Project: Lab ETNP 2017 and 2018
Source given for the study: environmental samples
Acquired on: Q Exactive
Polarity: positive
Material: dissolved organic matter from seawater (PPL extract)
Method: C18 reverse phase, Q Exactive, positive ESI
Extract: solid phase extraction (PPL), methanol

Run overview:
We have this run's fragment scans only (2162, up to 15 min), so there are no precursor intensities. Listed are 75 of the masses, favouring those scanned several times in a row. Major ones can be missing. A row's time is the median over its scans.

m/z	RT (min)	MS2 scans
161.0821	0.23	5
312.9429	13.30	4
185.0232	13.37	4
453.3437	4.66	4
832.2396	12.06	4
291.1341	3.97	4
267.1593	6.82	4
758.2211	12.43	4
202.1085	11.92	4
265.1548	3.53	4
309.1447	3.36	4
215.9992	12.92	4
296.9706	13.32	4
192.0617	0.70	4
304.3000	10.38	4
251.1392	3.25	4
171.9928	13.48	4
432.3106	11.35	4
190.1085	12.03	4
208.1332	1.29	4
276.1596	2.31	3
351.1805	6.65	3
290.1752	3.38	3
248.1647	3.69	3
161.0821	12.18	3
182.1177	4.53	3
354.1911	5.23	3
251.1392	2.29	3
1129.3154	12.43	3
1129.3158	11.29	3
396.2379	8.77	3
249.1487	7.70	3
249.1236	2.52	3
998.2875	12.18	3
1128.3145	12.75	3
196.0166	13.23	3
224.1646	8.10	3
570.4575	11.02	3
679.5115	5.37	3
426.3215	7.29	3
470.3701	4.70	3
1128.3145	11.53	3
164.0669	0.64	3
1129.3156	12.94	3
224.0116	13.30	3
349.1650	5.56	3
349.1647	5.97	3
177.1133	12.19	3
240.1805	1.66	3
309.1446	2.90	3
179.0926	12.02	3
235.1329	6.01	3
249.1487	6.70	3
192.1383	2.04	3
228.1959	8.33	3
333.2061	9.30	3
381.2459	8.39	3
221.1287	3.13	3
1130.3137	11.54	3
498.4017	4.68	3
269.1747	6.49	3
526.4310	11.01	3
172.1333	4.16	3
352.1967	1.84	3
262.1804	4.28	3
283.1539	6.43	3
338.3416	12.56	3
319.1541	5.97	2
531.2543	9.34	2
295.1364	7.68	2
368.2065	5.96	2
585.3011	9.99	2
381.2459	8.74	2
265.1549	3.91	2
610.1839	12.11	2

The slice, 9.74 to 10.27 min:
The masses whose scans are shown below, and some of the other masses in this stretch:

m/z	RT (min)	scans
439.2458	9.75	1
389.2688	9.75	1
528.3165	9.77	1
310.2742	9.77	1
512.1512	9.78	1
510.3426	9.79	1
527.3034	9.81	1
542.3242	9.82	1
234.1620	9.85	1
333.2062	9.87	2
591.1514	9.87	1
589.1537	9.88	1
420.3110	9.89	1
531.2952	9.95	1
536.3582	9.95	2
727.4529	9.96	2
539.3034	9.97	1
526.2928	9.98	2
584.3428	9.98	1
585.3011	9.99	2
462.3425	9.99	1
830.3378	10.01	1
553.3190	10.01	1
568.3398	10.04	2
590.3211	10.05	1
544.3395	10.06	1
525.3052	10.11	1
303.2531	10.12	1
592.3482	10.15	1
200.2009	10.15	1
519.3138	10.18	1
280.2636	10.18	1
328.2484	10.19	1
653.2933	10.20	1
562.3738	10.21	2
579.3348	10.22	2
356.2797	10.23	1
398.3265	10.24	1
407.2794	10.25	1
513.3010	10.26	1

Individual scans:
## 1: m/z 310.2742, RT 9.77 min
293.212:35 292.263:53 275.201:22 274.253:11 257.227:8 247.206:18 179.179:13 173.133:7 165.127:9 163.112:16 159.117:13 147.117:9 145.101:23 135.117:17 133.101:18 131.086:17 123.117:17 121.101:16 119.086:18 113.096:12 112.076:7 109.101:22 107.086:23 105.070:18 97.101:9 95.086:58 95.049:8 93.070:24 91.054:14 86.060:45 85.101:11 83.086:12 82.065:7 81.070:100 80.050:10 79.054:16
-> The ion is C19H36NO2+.
Peaks:
  79.054 C6H7+
  80.050 C5H6N+
  81.070 C6H9+
  82.065 C5H8N+
  83.086 C6H11+
  85.101 C6H13+
  86.060 C4H8NO+
  91.054 C7H7+
  93.070 C7H9+
  95.049 C6H7O+
  95.086 C7H11+
  97.101 C7H13+
  105.070 C8H9+
  107.086 C8H11+
  109.101 C8H13+
  112.076 C6H10NO+
  113.096 C7H13O+
  119.086 C9H11+
  121.101 C9H13+
  123.117 C9H15+
  131.086 C10H11+
  133.101 C10H13+
  135.117 C10H15+
  145.101 C11H13+
  147.117 C11H15+
  159.117 C12H15+
  163.112 C11H15O+
  165.127 C11H17O+
  179.179 C13H23+
  247.206 C17H27O+
  257.227 C19H29+ (loss of 2 H2O + NH3)
  274.253 C19H32N+ (loss of 2 H2O)
  292.263 C19H34NO+ (loss of H2O)

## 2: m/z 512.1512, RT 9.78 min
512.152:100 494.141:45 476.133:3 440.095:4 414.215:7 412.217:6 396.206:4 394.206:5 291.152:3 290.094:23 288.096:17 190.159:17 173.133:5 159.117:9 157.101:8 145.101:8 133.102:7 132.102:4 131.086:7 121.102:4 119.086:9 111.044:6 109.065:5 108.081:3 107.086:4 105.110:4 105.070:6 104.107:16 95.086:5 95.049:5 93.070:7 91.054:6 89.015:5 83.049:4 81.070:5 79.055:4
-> Precursor loses H2O to 494.141. Fragments with one fitting formula: 173.133 C13H17+, 159.117 C12H15+, 157.101 C12H13+, 145.101 C11H13+, 133.102 C10H13+, 132.102 C6H14NO2+, 131.086 C10H11+, 121.102 C9H13+, 119.086 C9H11+, 111.044 C6H7O2+, 109.065 C7H9O+, 108.081 C7H10N+, 107.086 C8H11+, 105.070 C8H9+, 104.107 C5H14NO+, 95.086 C7H11+, 95.049 C6H7O+, 93.070 C7H9+, 91.054 C7H7+, 83.049 C5H7O+, 81.070 C6H9+, 79.055 C6H7+. Often a marker: 104.107 (choline); isomers are possible. Formula candidates: C21H26N3O12+ 0.48. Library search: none.

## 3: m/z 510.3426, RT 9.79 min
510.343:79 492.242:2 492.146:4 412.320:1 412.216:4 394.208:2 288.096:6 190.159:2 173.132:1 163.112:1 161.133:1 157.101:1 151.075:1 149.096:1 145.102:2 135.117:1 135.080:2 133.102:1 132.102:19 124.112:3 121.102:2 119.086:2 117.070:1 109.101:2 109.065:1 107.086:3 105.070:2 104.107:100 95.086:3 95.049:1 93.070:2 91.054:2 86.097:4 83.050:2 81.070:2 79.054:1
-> [M+H]+ of C28H47NO7; probably LDGCC 18:4, CCC=CCC=CCC=CCC=CCCCCC(=O)OCC(O)COC(OCC[N+](C)(C)C)C(=O)[O-] or a near isomer.
Peaks:
  104.107 C5H14NO+
  132.102 C6H14NO2+
  510.343 C28H48NO7+ precursor

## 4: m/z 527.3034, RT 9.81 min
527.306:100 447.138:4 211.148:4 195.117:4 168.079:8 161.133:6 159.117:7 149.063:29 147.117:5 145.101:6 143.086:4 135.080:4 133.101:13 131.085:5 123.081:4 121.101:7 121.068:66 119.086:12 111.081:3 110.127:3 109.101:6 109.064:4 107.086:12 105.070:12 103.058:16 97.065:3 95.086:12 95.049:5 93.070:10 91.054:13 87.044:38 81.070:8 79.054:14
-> Formula candidates: C28H47O7S+ 0.86. Assuming C28H47O7S+: fragments: 211.148 C16H19+, 195.117 C15H15+, 161.133 C12H17+, 159.117 C12H15+, 149.063 C6H13O2S+, 147.117 C11H15+, 145.101 C11H13+, 143.086 C11H11+, 135.080 C9H11O+, 133.101 C10H13+, 131.085 C10H11+, 123.081 C8H11O+, 121.101 C9H13+, 121.068 C5H13OS+, 119.086 C9H11+, 111.081 C7H11O+, 109.101 C8H13+, 109.064 C7H9O+, 107.086 C8H11+, 105.070 C8H9+, 103.058 C5H11S+, 97.065 C6H9O+, 95.086 C7H11+, 95.049 C6H7O+, 93.070 C7H9+, 91.054 C7H7+, 87.044 C4H7O2+, 81.070 C6H9+, 79.054 C6H7+. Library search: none.

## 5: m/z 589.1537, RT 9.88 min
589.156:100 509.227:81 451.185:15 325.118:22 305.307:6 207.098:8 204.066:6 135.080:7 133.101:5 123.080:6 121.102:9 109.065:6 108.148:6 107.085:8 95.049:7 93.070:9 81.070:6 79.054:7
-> Fragments with one fitting formula: 123.080 C8H11O+, 109.065 C7H9O+, 107.085 C8H11+, 95.049 C6H7O+, 93.070 C7H9+, 81.070 C6H9+, 79.054 C6H7+. No confident formula. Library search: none.

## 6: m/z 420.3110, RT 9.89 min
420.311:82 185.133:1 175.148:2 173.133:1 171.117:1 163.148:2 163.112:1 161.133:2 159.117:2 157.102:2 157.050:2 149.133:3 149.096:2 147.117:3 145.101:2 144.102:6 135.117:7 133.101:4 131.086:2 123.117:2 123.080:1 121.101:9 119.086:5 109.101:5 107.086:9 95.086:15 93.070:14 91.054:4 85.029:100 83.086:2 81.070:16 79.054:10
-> The ion is C25H42NO4+.
Peaks:
  79.054 C6H7+
  81.070 C6H9+
  85.029 C4H5O2+
  91.054 C7H7+
  93.070 C7H9+
  95.086 C7H11+
  107.086 C8H11+
  109.101 C8H13+
  119.086 C9H11+
  121.101 C9H13+
  133.101 C10H13+
  135.117 C10H15+
  144.102 C7H14NO2+
  420.311 C25H42NO4+ precursor

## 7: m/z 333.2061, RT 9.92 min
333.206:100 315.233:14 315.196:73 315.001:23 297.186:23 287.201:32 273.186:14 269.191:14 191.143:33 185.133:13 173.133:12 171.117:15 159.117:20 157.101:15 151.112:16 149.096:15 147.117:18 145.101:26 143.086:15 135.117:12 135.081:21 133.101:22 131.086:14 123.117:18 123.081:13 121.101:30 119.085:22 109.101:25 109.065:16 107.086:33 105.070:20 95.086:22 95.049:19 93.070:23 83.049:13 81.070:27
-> Level 3: related to the [M+H-H2O]+ ion of a known compound, C=C1CCC2C(C)(C(=O)O)CCCC2(C)C1CCC(=CCO)CO, with +O -H2 (+13.9793 Da). That gives C20H29O4+. The link is tentative.
Peaks:
  81.070 C6H9+
  83.049 C5H7O+
  93.070 C7H9+
  95.049 C6H7O+
  95.086 C7H11+
  105.070 C8H9+
  107.086 C8H11+
  109.065 C7H9O+
  109.101 C8H13+
  119.085 C9H11+
  121.101 C9H13+
  123.081 C8H11O+
  123.117 C9H15+
  131.086 C10H11+
  133.101 C10H13+
  135.081 C9H11O+
  135.117 C10H15+
  143.086 C11H11+
  145.101 C11H13+
  147.117 C11H15+
  149.096 C10H13O+
  151.112 C10H15O+
  157.101 C12H13+
  159.117 C12H15+
  171.117 C13H15+
  173.133 C13H17+
  185.133 C14H17+
  191.143 C13H19O+
  287.201 C19H27O2+ (loss of CH2O2)
  315.196 C20H27O3+ (loss of H2O)
  333.206 C20H29O4+ precursor

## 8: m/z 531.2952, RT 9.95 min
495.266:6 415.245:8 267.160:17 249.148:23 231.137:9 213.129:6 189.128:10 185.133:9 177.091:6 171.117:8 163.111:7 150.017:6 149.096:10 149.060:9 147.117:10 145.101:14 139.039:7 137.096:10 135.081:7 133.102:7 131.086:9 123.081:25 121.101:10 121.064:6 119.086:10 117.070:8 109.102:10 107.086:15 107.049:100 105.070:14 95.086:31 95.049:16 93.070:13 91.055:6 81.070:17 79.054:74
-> The ion is C30H43O8+.
Peaks:
  79.054 C6H7+
  81.070 C6H9+
  91.055 C7H7+
  93.070 C7H9+
  95.049 C6H7O+
  95.086 C7H11+
  105.070 C8H9+
  107.049 C7H7O+
  107.086 C8H11+
  109.102 C8H13+
  117.070 C9H9+
  119.086 C9H11+
  121.064 C8H9O+
  121.101 C9H13+
  123.081 C8H11O+
  131.086 C10H11+
  133.102 C10H13+
  135.081 C9H11O+
  137.096 C9H13O+
  139.039 C7H7O3+
  145.101 C11H13+
  147.117 C11H15+
  149.060 C9H9O2+
  149.096 C10H13O+
  163.111 C11H15O+
  171.117 C13H15+
  177.091 C11H13O2+
  185.133 C14H17+
  189.128 C13H17O+
  231.137 C15H19O2+
  249.148 C15H21O3+
  267.160 C15H23O4+

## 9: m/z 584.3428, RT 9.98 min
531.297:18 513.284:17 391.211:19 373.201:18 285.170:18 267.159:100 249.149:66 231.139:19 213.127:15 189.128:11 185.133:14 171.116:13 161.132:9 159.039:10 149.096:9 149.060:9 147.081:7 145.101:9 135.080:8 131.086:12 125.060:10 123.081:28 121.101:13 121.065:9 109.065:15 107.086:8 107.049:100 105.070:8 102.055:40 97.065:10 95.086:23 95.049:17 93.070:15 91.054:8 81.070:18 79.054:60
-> The ion is C30H50NO10+.
Peaks:
  79.054 C6H7+
  81.070 C6H9+
  91.054 C7H7+
  93.070 C7H9+
  95.049 C6H7O+
  95.086 C7H11+
  97.065 C6H9O+
  105.070 C8H9+
  107.049 C7H7O+
  107.086 C8H11+
  109.065 C7H9O+
  121.065 C8H9O+
  121.101 C9H13+
  123.081 C8H11O+
  125.060 C7H9O2+
  131.086 C10H11+
  135.080 C9H11O+
  145.101 C11H13+
  147.081 C10H11O+
  149.060 C9H9O2+
  149.096 C10H13O+
  161.132 C12H17+
  171.116 C13H15+
  185.133 C14H17+
  189.128 C13H17O+
  213.127 C15H17O+
  231.139 C15H19O2+
  249.149 C15H21O3+
  267.159 C15H23O4+
  285.170 C15H25O5+
  391.211 C22H31O6+
  513.284 C30H41O7+
  531.297 C30H43O8+ (loss of 2 H2O + NH3)

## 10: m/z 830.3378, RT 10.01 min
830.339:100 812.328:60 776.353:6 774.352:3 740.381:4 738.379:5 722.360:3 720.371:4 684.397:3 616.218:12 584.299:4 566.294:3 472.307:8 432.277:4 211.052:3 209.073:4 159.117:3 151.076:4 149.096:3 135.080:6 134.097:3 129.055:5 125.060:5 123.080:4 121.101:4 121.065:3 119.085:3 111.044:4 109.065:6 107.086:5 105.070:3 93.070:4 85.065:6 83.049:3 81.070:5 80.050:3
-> Precursor loses H2O to 812.328. Fragments with one fitting formula: 135.080 C9H11O+, 129.055 C6H9O3+, 125.060 C7H9O2+, 123.080 C8H11O+, 121.101 C9H13+, 119.085 C9H11+, 111.044 C6H7O2+, 109.065 C7H9O+, 107.086 C8H11+, 93.070 C7H9+, 85.065 C5H9O+, 81.070 C6H9+. No confident formula. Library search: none.

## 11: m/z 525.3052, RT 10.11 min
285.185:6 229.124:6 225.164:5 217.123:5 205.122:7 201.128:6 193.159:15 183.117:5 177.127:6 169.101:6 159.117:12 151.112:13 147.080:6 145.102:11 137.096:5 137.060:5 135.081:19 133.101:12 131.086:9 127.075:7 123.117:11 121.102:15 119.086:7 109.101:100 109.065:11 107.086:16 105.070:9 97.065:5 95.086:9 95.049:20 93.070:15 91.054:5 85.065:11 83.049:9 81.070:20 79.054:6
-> Best ion formula, uncertain: C28H45O9+.
Peaks:
  79.054 C6H7+
  81.070 C6H9+
  83.049 C5H7O+
  85.065 C5H9O+
  91.054 C7H7+
  93.070 C7H9+
  95.049 C6H7O+
  95.086 C7H11+
  97.065 C6H9O+
  105.070 C8H9+
  107.086 C8H11+
  109.065 C7H9O+
  109.101 C8H13+
  119.086 C9H11+
  121.102 C9H13+
  123.117 C9H15+
  127.075 C7H11O2+
  131.086 C10H11+
  133.101 C10H13+
  135.081 C9H11O+
  137.060 C8H9O2+
  137.096 C9H13O+
  145.102 C11H13+
  147.080 C10H11O+
  151.112 C10H15O+
  159.117 C12H15+
  169.101 C13H13+
  177.127 C12H17O+
  183.117 C14H15+
  193.159 C13H21O+
  201.128 C14H17O+
  205.122 C13H17O2+
  217.123 C14H17O2+
  225.164 C17H21+
  285.185 C19H25O2+

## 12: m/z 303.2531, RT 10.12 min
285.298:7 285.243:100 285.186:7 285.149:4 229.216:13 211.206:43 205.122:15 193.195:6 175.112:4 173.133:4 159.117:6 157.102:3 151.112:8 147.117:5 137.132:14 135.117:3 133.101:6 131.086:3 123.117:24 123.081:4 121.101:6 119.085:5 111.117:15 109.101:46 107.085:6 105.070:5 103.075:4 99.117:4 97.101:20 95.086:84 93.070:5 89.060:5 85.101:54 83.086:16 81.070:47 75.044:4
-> [M+H]+ of C17H34O4. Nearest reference: MG 14:0; the fit is partial. (monoacylglycerol).
Peaks:
  75.044 C3H7O2+
  81.070 C6H9+
  83.086 C6H11+
  85.101 C6H13+
  95.086 C7H11+
  97.101 C7H13+
  99.117 C7H15+
  103.075 C5H11O2+
  109.101 C8H13+
  111.117 C8H15+
  123.117 C9H15+
  137.132 C10H17+
  193.195 C14H25+
  211.206 C14H27O+ (loss of C3H8O3)
  229.216 C14H29O2+ (loss of C3H6O2)
  285.243 C17H33O3+ (loss of H2O)

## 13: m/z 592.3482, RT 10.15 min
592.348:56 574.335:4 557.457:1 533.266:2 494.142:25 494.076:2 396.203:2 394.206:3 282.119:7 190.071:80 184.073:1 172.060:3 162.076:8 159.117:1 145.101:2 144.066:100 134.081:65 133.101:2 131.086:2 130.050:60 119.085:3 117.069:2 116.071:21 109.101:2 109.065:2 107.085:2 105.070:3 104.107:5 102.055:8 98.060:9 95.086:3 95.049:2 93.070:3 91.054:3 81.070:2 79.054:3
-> Level 4: C32H50NO9+.
Peaks:
  98.060 C5H8NO+
  102.055 C4H8NO2+
  104.107 C5H14NO+
  116.071 C5H10NO2+
  130.050 C5H8NO3+
  134.081 C5H12NO3+
  144.066 C6H10NO3+
  162.076 C6H12NO4+
  190.071 C7H12NO5+
  282.119 C10H20NO8+
  592.348 C32H50NO9+ precursor

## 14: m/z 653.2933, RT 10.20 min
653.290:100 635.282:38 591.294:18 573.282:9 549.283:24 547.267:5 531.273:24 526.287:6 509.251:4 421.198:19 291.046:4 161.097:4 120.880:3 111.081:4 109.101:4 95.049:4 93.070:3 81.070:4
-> The ion is C34H46NaO11+.
Peaks:
  81.070 C6H9+
  93.070 C7H9+
  95.049 C6H7O+
  109.101 C8H13+
  111.081 C7H11O+
  161.097 C11H13O+
  421.198 C24H30NaO5+
  509.251 C28H38NaO7+
  547.267 C31H40NaO7+
  549.283 C31H42NaO7+
  573.282 C33H42NaO7+ (loss of CH4O4)
  591.294 C33H44NaO8+ (loss of CH2O3)
  635.282 C34H44NaO10+ (loss of H2O)
  653.290 C34H46NaO11+ precursor

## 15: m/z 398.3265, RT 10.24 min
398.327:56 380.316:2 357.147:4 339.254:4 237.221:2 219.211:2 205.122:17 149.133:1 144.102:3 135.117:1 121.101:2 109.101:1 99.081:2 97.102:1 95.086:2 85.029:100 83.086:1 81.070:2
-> [M+H]+ of CAR 16:1, C23H43NO4 (rule-based lipid annotation).
Peaks:
  85.029 C4H5O2+
  205.122 C13H17O2+
  339.254 C20H35O4+ (loss of C3H9N)
  398.327 C23H44NO4+ precursor

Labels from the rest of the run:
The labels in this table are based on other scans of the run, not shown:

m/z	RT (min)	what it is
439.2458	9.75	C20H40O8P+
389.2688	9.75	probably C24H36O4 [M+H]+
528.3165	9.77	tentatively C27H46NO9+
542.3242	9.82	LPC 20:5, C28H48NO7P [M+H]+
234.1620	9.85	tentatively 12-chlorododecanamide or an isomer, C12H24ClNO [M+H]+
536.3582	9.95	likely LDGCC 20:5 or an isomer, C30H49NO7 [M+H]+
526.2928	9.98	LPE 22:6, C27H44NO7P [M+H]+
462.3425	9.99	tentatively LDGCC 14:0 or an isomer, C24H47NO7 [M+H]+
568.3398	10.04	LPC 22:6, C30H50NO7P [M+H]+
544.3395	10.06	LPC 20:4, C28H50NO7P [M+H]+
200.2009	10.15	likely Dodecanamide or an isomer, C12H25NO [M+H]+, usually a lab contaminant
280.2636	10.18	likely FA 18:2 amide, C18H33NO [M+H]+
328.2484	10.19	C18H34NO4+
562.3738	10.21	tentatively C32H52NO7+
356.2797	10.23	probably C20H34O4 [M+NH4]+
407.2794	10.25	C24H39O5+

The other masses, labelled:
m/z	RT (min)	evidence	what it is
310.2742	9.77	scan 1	C19H36NO2+
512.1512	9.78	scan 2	unlabelled
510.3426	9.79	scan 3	likely LDGCC 18:4 or an isomer, C28H47NO7 [M+H]+
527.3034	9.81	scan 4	unlabelled
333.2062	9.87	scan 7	C20H29O4+
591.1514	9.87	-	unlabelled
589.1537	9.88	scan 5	unlabelled
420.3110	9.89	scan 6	C25H42NO4+
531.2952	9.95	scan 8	C30H43O8+
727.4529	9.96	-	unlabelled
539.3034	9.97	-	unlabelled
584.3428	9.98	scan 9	C30H50NO10+
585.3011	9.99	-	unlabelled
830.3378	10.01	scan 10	unlabelled
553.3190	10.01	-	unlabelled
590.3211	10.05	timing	probably [M+Na]+ of the molecule that gives 568.3398 (LPC 22:6)
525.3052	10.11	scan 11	tentatively C28H45O9+
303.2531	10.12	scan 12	tentatively MG 14:0 or an isomer, C17H34O4 [M+H]+
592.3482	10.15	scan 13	C32H50NO9+
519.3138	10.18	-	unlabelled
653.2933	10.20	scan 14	C34H46NaO11+
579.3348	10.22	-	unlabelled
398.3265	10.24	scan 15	CAR 16:1, C23H43NO4 [M+H]+
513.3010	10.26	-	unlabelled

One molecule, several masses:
- At 10.04 min, 2 masses probably come from one molecule, LPC 22:6 (C30H50NO7P): 568.3398 [M+H]+ and 590.3211 [M+Na]+.